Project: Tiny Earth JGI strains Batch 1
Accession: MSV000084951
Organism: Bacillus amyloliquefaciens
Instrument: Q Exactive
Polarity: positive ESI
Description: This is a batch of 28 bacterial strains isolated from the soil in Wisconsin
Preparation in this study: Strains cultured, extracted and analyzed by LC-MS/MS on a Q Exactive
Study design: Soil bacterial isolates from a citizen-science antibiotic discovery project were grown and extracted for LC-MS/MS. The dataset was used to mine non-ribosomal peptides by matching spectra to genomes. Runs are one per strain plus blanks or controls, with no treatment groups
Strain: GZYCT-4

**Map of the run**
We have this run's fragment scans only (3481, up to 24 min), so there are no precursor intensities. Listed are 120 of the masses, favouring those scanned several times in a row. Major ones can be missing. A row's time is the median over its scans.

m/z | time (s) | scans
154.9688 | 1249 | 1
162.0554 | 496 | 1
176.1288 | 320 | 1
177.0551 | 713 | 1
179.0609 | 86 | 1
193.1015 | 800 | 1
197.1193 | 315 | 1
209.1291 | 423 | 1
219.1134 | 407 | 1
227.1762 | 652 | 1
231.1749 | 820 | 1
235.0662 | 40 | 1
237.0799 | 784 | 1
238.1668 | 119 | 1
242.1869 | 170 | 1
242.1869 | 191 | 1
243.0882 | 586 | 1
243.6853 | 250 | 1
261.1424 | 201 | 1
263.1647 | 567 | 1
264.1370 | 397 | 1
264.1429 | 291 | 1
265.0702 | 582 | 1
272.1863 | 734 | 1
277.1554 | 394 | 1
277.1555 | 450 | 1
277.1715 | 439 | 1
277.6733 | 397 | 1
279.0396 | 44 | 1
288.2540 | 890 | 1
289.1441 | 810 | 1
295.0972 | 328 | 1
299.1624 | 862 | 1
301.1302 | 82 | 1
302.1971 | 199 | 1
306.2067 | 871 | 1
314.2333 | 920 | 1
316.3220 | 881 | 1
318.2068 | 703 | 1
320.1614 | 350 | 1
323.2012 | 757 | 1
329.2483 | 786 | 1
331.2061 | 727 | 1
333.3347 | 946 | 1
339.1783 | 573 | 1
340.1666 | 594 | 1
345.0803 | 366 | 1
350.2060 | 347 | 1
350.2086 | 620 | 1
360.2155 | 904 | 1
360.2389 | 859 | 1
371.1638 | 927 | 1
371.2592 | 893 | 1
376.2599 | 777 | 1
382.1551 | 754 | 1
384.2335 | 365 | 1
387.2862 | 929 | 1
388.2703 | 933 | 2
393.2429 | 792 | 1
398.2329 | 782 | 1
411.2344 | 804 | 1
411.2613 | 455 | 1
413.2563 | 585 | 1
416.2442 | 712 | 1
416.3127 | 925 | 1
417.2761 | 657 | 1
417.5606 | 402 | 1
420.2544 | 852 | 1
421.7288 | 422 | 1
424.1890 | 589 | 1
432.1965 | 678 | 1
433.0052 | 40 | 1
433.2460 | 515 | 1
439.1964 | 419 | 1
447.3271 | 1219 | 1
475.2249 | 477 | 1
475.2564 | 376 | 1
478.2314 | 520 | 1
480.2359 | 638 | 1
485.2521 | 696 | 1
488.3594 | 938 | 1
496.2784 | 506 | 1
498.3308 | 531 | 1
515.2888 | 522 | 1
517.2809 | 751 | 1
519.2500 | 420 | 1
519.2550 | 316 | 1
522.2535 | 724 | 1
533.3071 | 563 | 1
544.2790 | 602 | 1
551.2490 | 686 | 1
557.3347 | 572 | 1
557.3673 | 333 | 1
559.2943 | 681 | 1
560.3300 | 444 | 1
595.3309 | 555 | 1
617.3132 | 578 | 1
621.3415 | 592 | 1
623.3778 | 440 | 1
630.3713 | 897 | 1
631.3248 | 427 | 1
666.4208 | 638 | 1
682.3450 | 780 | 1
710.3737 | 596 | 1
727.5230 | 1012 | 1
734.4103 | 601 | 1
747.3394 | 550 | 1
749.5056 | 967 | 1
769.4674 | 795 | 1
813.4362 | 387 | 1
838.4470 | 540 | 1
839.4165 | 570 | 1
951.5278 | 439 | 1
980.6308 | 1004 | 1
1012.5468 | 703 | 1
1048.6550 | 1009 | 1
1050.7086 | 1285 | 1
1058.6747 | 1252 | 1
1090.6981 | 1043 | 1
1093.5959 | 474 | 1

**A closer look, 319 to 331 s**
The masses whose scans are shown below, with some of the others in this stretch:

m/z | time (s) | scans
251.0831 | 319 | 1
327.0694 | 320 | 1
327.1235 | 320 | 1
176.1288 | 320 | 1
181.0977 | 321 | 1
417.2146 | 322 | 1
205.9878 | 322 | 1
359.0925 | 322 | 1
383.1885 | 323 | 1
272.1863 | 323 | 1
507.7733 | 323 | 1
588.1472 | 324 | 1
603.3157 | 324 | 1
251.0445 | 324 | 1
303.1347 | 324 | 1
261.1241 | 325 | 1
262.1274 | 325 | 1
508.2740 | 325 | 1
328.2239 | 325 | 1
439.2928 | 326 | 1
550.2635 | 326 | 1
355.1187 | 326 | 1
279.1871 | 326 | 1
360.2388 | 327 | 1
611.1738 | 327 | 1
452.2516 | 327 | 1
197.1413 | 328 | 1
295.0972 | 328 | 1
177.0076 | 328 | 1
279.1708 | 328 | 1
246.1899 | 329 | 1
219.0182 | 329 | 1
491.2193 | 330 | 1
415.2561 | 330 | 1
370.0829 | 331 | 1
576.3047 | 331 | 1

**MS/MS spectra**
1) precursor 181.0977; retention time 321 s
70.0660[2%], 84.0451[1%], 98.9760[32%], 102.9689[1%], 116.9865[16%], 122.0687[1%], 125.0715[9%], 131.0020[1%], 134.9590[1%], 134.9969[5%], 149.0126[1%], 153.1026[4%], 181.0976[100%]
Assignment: Best ion formula, uncertain: C9H13N2O2+. This spectrum alone may not be enough to confirm it.

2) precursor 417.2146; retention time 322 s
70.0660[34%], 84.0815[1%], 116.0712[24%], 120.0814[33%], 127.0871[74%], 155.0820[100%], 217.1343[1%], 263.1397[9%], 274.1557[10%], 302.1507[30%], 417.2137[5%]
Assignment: C21H29N4O5+; most likely C21H28N4O5 as [M+H]+. No structure assigned. (p = 1.00). Class: Polypeptides.
Peaks: 417.2137: precursor | 302.1507: C16H20N3O3+ (loss of C5H9NO2) | 274.1557: C15H20N3O2+ (loss of C6H9NO3) | 263.1397: C14H19N2O3+ (loss of C7H10N2O2) | 155.0820: C7H11N2O2+ | 127.0871: C6H11N2O+ | 120.0814: C8H10N+ | 116.0712: C5H10NO2+ | 70.0660: C4H8N+
Chance of each structure for C21H28N4O5 [M+H]+: 21% NCC(=O)N1CCCC1C(=O)NC(Cc1ccccc1)C(=O)N1CCCC1C(=O)O (in silico) | 79% not listed

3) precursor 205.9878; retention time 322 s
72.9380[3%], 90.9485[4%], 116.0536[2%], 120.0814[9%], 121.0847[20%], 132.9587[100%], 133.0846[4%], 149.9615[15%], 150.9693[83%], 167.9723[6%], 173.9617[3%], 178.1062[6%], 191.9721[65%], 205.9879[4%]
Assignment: Likely inorganic or metal-containing ion. (p = 0.80)

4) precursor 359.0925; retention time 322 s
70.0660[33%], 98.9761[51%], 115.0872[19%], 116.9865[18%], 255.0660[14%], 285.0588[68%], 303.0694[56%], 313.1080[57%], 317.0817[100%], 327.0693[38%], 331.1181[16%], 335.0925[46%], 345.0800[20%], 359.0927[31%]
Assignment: Losses from the precursor: C2H2O to 317.0817. By mass alone: 115.0872 C5H11N2O+.

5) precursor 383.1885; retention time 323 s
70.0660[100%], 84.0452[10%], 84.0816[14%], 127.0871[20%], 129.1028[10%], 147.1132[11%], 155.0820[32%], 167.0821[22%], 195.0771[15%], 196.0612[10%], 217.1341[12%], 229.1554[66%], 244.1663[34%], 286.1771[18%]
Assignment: By mass alone: 167.0821 C8H11N2O2+, 155.0820 C7H11N2O2+, 147.1132 C6H15N2O2+, 129.1028 C6H13N2O+, 127.0871 C6H11N2O+, 84.0452 C4H6NO+.

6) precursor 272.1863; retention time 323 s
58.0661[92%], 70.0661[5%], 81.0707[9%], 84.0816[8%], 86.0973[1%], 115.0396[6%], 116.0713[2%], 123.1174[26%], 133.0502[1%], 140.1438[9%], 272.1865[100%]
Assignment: C14H26NO4+; most likely C14H25NO4 as [M+H]+. No structure assigned. (p = 0.98). Class: Fatty Acyls.
Peaks: 272.1865: precursor | 140.1438: C9H18N+ (loss of C5H8O4) | 123.1174: C9H15+ (loss of C5H11NO4) | 115.0396: C5H7O3+ (loss of C9H19NO) | 84.0816: C5H10N+ (loss of C9H16O4) | 81.0707: C6H9+ (loss of C8H17NO4) | 70.0661: C4H8N+ | 58.0661: C3H8N+
Chance of each structure for C14H25NO4 [M+H]+: 25% COC(=O)CCC(=O)OC1CC(C)(C)NC(C)(C)C1 | 23% CC1(C)CC(OC(=O)CCCC(=O)O)CC(C)(C)N1 | 4% CC(CC(=O)OC1CC(C)(C)NC(C)(C)C1)C(=O)O | 48% not listed

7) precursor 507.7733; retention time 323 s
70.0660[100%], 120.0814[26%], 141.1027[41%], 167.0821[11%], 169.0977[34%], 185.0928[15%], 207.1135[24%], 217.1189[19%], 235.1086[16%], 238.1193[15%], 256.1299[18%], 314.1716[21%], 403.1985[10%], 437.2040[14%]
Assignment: By mass alone: 169.0977 C8H13N2O2+, 167.0821 C8H11N2O2+, 141.1027 C7H13N2O+, 120.0814 C8H10N+.

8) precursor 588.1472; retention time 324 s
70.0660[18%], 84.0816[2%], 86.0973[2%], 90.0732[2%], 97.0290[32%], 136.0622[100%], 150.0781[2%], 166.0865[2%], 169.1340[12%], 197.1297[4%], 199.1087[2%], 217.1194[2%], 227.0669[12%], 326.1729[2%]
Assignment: [M+H]+ of C20H26N7O12P; a weak lead is CC1(OP(=O)(O)OCC2OC(n3cnc4c(N)ncnc43)C(O)C2O)C(CO)OC(n2ccc(=O)[nH]c2=O)C1O or something close to it. (p = 0.51).
Peaks: 136.0622: C5H6N5+ | 97.0290: C5H5O2+ | 70.0660: C4H8N+

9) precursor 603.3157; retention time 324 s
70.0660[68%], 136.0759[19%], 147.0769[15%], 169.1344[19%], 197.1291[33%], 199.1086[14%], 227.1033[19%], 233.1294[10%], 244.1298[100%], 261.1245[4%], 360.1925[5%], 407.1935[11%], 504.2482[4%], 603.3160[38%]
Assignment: [M+H]+ of C29H42N6O8; a weak lead is CC(C)C(N)C(=O)N1CCCC1C(=O)NC(Cc1ccc(O)cc1)C(=O)N1CCCC1C(=O)NC(CCC(N)=O)C(=O)O or something close to it. (p = 0.53). Class: Polypeptides.
Peaks: 603.3160: precursor | 504.2482: C24H34N5O7+ (loss of C5H9NO) | 407.1935: C19H27N4O6+ (loss of C10H16N2O2) | 360.1925: C19H26N3O4+ | 244.1298: C10H18N3O4+ | 233.1294: C13H17N2O2+ | 227.1033: C10H15N2O4+ | 199.1086: C9H15N2O3+ | 197.1291: C10H17N2O2+ | 169.1344: C9H17N2O+ | 147.0769: C5H11N2O3+ | 136.0759: C8H10NO+ | 70.0660: C4H8N+

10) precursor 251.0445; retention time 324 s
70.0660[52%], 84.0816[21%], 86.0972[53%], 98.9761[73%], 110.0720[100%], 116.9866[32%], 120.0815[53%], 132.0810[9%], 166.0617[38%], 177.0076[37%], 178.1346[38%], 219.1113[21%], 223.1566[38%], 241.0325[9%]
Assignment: By mass alone: 110.0720 C5H8N3+, 86.0972 C5H12N+, 84.0816 C5H10N+.

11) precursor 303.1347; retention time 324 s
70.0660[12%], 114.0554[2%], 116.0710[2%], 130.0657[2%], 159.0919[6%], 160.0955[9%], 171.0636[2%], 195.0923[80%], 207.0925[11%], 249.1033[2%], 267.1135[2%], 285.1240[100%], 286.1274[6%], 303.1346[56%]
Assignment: [M+H]+ of C16H18N2O4; best candidate, uncertain: Aspergillspin B, OCC(O)C(O)CC(O)c1nccc2c1[nH]c1ccccc12. (p = 0.53).
Peaks: 303.1346: precursor | 285.1240: C16H17N2O3+ (loss of H2O) | 207.0925: C14H11N2+ | 195.0923: C13H11N2+ (loss of C3H8O4) | 159.0919: C10H11N2+ (loss of C6H8O4) | 70.0660: C4H8N+
Chance of each structure for C16H18N2O4 [M+H]+: 53% Aspergillspin B, OCC(O)C(O)CC(O)c1nccc2c1[nH]c1ccccc12 | 47% not listed

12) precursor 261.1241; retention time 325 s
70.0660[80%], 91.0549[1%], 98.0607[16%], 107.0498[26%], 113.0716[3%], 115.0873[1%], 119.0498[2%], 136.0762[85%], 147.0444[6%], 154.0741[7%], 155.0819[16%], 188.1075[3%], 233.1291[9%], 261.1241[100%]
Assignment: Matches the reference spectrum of cyclo(tyrosyl-prolyl). Formula C14H16N2O3, ion [M+H]+, structure c1cc(CC2N=C(O)C3CCCN3C2=O)ccc1O. Class: Organic acids and derivatives > Carboxylic acids and derivatives.
Peaks: 261.1241: precursor | 233.1291: C13H17N2O2+ (loss of CO) | 188.1075: C12H14NO+ (loss of C2H3NO2) | 155.0819: C7H11N2O2+ (loss of C7H6O) | 147.0444: C9H7O2+ (loss of C5H10N2O) | 136.0762: C8H10NO+ tyrosine immonium | 119.0498: C8H7O+ (loss of C6H10N2O2) | 113.0716: C5H9N2O+ (loss of C9H8O2) | 107.0498: C7H7O+ hydroxybenzyl | 98.0607: C5H8NO+ (loss of C9H9NO2) | 70.0660: C4H8N+ pyrrolinium (proline/pyrrolidine immonium)

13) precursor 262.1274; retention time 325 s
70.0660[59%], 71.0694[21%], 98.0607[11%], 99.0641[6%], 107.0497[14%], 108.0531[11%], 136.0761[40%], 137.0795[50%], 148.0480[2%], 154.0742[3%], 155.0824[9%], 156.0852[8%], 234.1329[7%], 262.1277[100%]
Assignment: [M+H]+ of C14H16N2O3: cyclo(tyrosyl-prolyl), O=C1NC(Cc2ccc(O)cc2)C(=O)N2CCCC12, or an isomer much like it. (p = 0.93) Class: Carboxylic acids and derivatives. The selected precursor is its M+1 isotope peak.

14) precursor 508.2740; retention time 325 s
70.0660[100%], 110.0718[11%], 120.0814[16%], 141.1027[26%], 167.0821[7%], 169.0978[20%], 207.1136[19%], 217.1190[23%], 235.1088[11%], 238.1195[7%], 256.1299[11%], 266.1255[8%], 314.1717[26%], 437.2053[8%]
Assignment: Best ion formula, uncertain: C22H39N5NaO7+. Another ion of the same compound would help confirm this. (p = 0.71).
Peaks: 314.1717: C14H24N3O5+ (loss of C8H15N2NaO2) | 266.1255: C11H16N5O3+ | 256.1299: C11H18N3O4+ | 238.1195: C11H16N3O3+ | 235.1088: C12H15N2O3+ | 217.1190: C9H17N2O4+ | 207.1136: C11H15N2O2+ | 169.0978: C8H13N2O2+ | 167.0821: C8H11N2O2+ | 141.1027: C7H13N2O+ | 120.0814: C8H10N+ | 110.0718: C5H8N3+ | 70.0660: C4H8N+

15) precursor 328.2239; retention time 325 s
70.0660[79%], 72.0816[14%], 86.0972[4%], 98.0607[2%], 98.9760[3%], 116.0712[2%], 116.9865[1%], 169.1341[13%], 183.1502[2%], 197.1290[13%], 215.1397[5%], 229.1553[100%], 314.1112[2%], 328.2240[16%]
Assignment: [M+H]+ of C16H29N3O4; a weak lead is Diprotin B, CC(C)CC(NC(=O)C1CCCN1C(=O)C(N)C(C)C)C(=O)O or something close to it. (p = 0.52). Class: Carboxylic acids and derivatives.
Peaks: 328.2240: precursor | 229.1553: C11H21N2O3+ (loss of C5H9NO) | 215.1397: C10H19N2O3+ (loss of C6H11NO) | 197.1290: C10H17N2O2+ (loss of C6H13NO2) | 169.1341: C9H17N2O+ (loss of C7H13NO3) | 86.0972: C5H12N+ | 72.0816: C4H10N+ | 70.0660: C4H8N+
Chance of each structure for C16H29N3O4 [M+H]+: 30% Diprotin B, CC(C)CC(NC(=O)C1CCCN1C(=O)C(N)C(C)C)C(=O)O | 11% CCC(C)C(NC(=O)C1CCCN1C(=O)C(N)C(C)C)C(=O)O | 59% not listed

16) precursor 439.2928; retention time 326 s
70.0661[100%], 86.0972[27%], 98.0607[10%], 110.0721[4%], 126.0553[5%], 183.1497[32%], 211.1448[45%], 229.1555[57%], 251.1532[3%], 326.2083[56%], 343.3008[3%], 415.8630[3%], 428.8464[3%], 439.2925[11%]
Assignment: C22H39N4O5+; most likely C22H38N4O5 as [M+H]+. No structure assigned. (p = 1.00). Class: Polypeptides.
Peaks: 439.2925: precursor | 326.2083: C16H28N3O4+ (loss of C6H11NO) | 229.1555: C11H21N2O3+ | 211.1448: C11H19N2O2+ | 183.1497: C10H19N2O+ | 126.0553: C6H8NO2+ | 98.0607: C5H8NO+ | 86.0972: C5H12N+ | 70.0661: C4H8N+
Chance of each structure for C22H38N4O5 [M+H]+: 4% CC(C)CC(N)C(=O)N1CCCC1C(=O)N1CCCC1C(=O)NC(CC(C)C)C(=O)O | 4% CCC(C)C(NC(=O)C1CCCN1C(=O)C1CCCN1C(=O)C(N)CC(C)C)C(=O)O (in silico) | 3% CCC(C)C(N)C(=O)N1CCCC1C(=O)N1CCCC1C(=O)NC(C(=O)O)C(C)CC (in silico) | 3% CCC(C)C(N)C(=O)N1CCCC1C(=O)N1CCCC1C(=O)NC(CC(C)C)C(=O)O (in silico) | 86% not listed

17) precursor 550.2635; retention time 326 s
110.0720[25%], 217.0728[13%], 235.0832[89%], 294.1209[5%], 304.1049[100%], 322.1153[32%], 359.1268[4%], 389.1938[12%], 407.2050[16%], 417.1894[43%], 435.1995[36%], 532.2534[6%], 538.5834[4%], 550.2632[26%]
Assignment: C24H36N7O8+; most likely C24H35N7O8 as [M+H]+. No structure assigned. (p = 0.84). Class: Polypeptides.
Peaks: 550.2632: precursor | 532.2534: C24H34N7O7+ (loss of H2O) | 435.1995: C19H27N6O6+ (loss of C5H9NO2) | 417.1894: C19H25N6O5+ (loss of C5H11NO3) | 407.2050: C18H27N6O5+ (loss of C6H9NO3) | 322.1153: C13H16N5O5+ | 304.1049: C13H14N5O4+ | 294.1209: C12H16N5O4+ | 235.0832: C10H11N4O3+ | 217.0728: C10H9N4O2+ | 110.0720: C5H8N3+

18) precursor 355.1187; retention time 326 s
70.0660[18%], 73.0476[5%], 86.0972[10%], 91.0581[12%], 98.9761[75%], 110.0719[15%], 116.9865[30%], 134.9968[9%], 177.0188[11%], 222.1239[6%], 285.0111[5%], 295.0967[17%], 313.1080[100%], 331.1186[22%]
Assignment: Losses from the precursor: C2H2O to 313.1080, C2H4O2 to 295.0967. By mass alone: 110.0719 C5H8N3+, 86.0972 C5H12N+.

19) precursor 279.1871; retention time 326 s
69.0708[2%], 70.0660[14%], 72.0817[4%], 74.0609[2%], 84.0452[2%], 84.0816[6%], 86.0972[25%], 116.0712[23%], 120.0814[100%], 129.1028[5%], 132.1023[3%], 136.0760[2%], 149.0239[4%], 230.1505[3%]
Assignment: By mass alone: 129.1028 C6H13N2O+, 120.0814 C8H10N+, 116.0712 C5H10NO2+, 86.0972 C5H12N+. Ranked ion formulas (unconfirmed): C19H23N2+, score 0.30.

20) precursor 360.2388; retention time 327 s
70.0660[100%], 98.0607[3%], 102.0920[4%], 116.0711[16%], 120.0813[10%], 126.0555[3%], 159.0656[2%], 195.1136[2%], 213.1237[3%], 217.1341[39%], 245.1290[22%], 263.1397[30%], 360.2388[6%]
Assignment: By mass alone: 120.0813 C8H10N+, 116.0711 C5H10NO2+.

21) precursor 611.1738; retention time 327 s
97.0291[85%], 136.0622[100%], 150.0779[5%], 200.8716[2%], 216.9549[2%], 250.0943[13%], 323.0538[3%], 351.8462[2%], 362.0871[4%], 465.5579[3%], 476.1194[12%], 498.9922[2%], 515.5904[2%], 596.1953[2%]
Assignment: C21H28N10O10P+; most likely C21H27N10O10P as [M+H]+. No structure assigned. (p = 0.97). Class: Purine nucleotides.
Peaks: 150.0779: C6H8N5+ | 136.0622: C5H6N5+ | 97.0291: C5H5O2+

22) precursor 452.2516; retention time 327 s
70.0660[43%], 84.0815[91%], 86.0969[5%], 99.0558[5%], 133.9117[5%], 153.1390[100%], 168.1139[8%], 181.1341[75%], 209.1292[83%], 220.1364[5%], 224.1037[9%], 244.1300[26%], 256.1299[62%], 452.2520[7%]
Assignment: By mass alone: 168.1139 C8H14N3O+, 153.1390 C9H17N2+, 84.0815 C5H10N+. Ranked ion formulas (unconfirmed): C21H34N5O6+, score 0.21.

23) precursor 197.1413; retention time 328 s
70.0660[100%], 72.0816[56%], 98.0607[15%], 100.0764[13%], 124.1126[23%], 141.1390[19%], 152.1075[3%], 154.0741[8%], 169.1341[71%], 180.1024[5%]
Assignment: By mass alone: 169.1341 C9H17N2O+, 141.1390 C8H17N2+, 124.1126 C8H14N+, 100.0764 C5H10NO+, 98.0607 C5H8NO+.

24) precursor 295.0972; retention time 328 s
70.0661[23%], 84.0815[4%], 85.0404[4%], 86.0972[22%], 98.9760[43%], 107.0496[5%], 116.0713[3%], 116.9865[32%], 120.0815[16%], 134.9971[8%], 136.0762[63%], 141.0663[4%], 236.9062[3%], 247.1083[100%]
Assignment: By mass alone: 136.0762 C8H10NO+, 120.0815 C8H10N+, 107.0496 C7H7O+, 86.0972 C5H12N+.

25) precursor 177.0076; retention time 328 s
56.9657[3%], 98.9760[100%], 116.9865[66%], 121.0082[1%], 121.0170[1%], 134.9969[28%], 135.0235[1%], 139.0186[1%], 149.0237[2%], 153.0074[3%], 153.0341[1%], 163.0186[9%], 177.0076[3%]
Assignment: Likely calcium adduct ion: CaC4H9O5+. (p = 0.91)

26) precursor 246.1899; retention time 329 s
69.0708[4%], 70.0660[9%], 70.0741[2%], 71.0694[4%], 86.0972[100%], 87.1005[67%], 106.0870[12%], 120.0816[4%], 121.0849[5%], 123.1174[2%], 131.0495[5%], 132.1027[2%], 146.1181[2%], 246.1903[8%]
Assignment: [M+H]+ of C12H24N2O3; a weak lead is H-Leu-Ile-OH, CCC(C)C(NC(=O)C(N)CC(C)C)C(=O)O or something close to it. (p = 0.54) Class: Carboxylic acids and derivatives. The selected precursor is its M+1 isotope peak.

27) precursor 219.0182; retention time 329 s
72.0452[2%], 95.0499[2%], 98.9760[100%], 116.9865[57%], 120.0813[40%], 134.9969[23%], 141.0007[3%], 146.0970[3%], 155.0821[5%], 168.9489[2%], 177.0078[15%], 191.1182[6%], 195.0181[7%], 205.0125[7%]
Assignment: Losses from the precursor: C2H2O to 177.0078.

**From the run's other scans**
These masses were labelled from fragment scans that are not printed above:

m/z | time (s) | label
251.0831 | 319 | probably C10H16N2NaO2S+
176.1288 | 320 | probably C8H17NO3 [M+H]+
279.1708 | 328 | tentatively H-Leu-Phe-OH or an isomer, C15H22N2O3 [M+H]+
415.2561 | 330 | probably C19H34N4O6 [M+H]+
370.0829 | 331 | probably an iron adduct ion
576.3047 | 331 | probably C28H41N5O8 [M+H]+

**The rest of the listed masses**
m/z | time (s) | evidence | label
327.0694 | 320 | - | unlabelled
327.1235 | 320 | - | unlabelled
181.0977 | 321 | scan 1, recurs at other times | tentatively C9H13N2O2+ (perhaps background, or a peak's tail)
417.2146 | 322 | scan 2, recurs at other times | probably C21H28N4O5 [M+H]+ (perhaps background, or a peak's tail)
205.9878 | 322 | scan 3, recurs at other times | probably an inorganic or metal-containing ion (perhaps background, or a peak's tail)
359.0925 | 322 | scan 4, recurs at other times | unlabelled (perhaps background, or a peak's tail)
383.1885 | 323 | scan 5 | unlabelled
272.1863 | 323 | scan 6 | probably C14H25NO4 [M+H]+
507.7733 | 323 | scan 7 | unlabelled
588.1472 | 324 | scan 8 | tentatively CC1(OP(=O)(O)OCC2OC(n3cnc4c(N)ncnc43)C(O)C2O)C(CO)OC(n2ccc(=O)[nH]c2=O)C1O or an isomer, C20H26N7O12P [M+H]+
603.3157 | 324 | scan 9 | tentatively CC(C)C(N)C(=O)N1CCCC1C(=O)NC(Cc1ccc(O)cc1)C(=O)N1CCCC1C(=O)NC(CCC(N)=O)C(=O)O or an isomer, C29H42N6O8 [M+H]+
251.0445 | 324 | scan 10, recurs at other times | unlabelled (perhaps background, or a peak's tail)
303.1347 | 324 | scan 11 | tentatively Aspergillspin B, C16H18N2O4 [M+H]+
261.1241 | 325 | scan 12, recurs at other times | putatively cyclo(tyrosyl-prolyl), C14H16N2O3 [M+H]+ (perhaps background, or a peak's tail)
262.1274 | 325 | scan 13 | perhaps an isotope peak of C14H17N2O3+
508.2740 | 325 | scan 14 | tentatively C22H39N5NaO7+
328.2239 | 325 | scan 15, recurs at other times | tentatively Diprotin B or an isomer, C16H29N3O4 [M+H]+ (perhaps background, or a peak's tail)
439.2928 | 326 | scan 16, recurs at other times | probably C22H38N4O5 [M+H]+ (perhaps background, or a peak's tail)
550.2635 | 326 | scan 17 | probably C24H35N7O8 [M+H]+
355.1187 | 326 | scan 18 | unlabelled
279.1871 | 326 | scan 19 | unlabelled
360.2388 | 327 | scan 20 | unlabelled
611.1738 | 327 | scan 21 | probably C21H27N10O10P [M+H]+
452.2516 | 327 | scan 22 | unlabelled
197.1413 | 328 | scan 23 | unlabelled
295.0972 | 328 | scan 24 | unlabelled
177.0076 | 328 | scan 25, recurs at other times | probably a calcium adduct ion (perhaps background, or a peak's tail)
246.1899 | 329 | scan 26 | perhaps an isotope peak of C12H25N2O3+
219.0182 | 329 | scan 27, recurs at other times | unlabelled (perhaps background, or a peak's tail)
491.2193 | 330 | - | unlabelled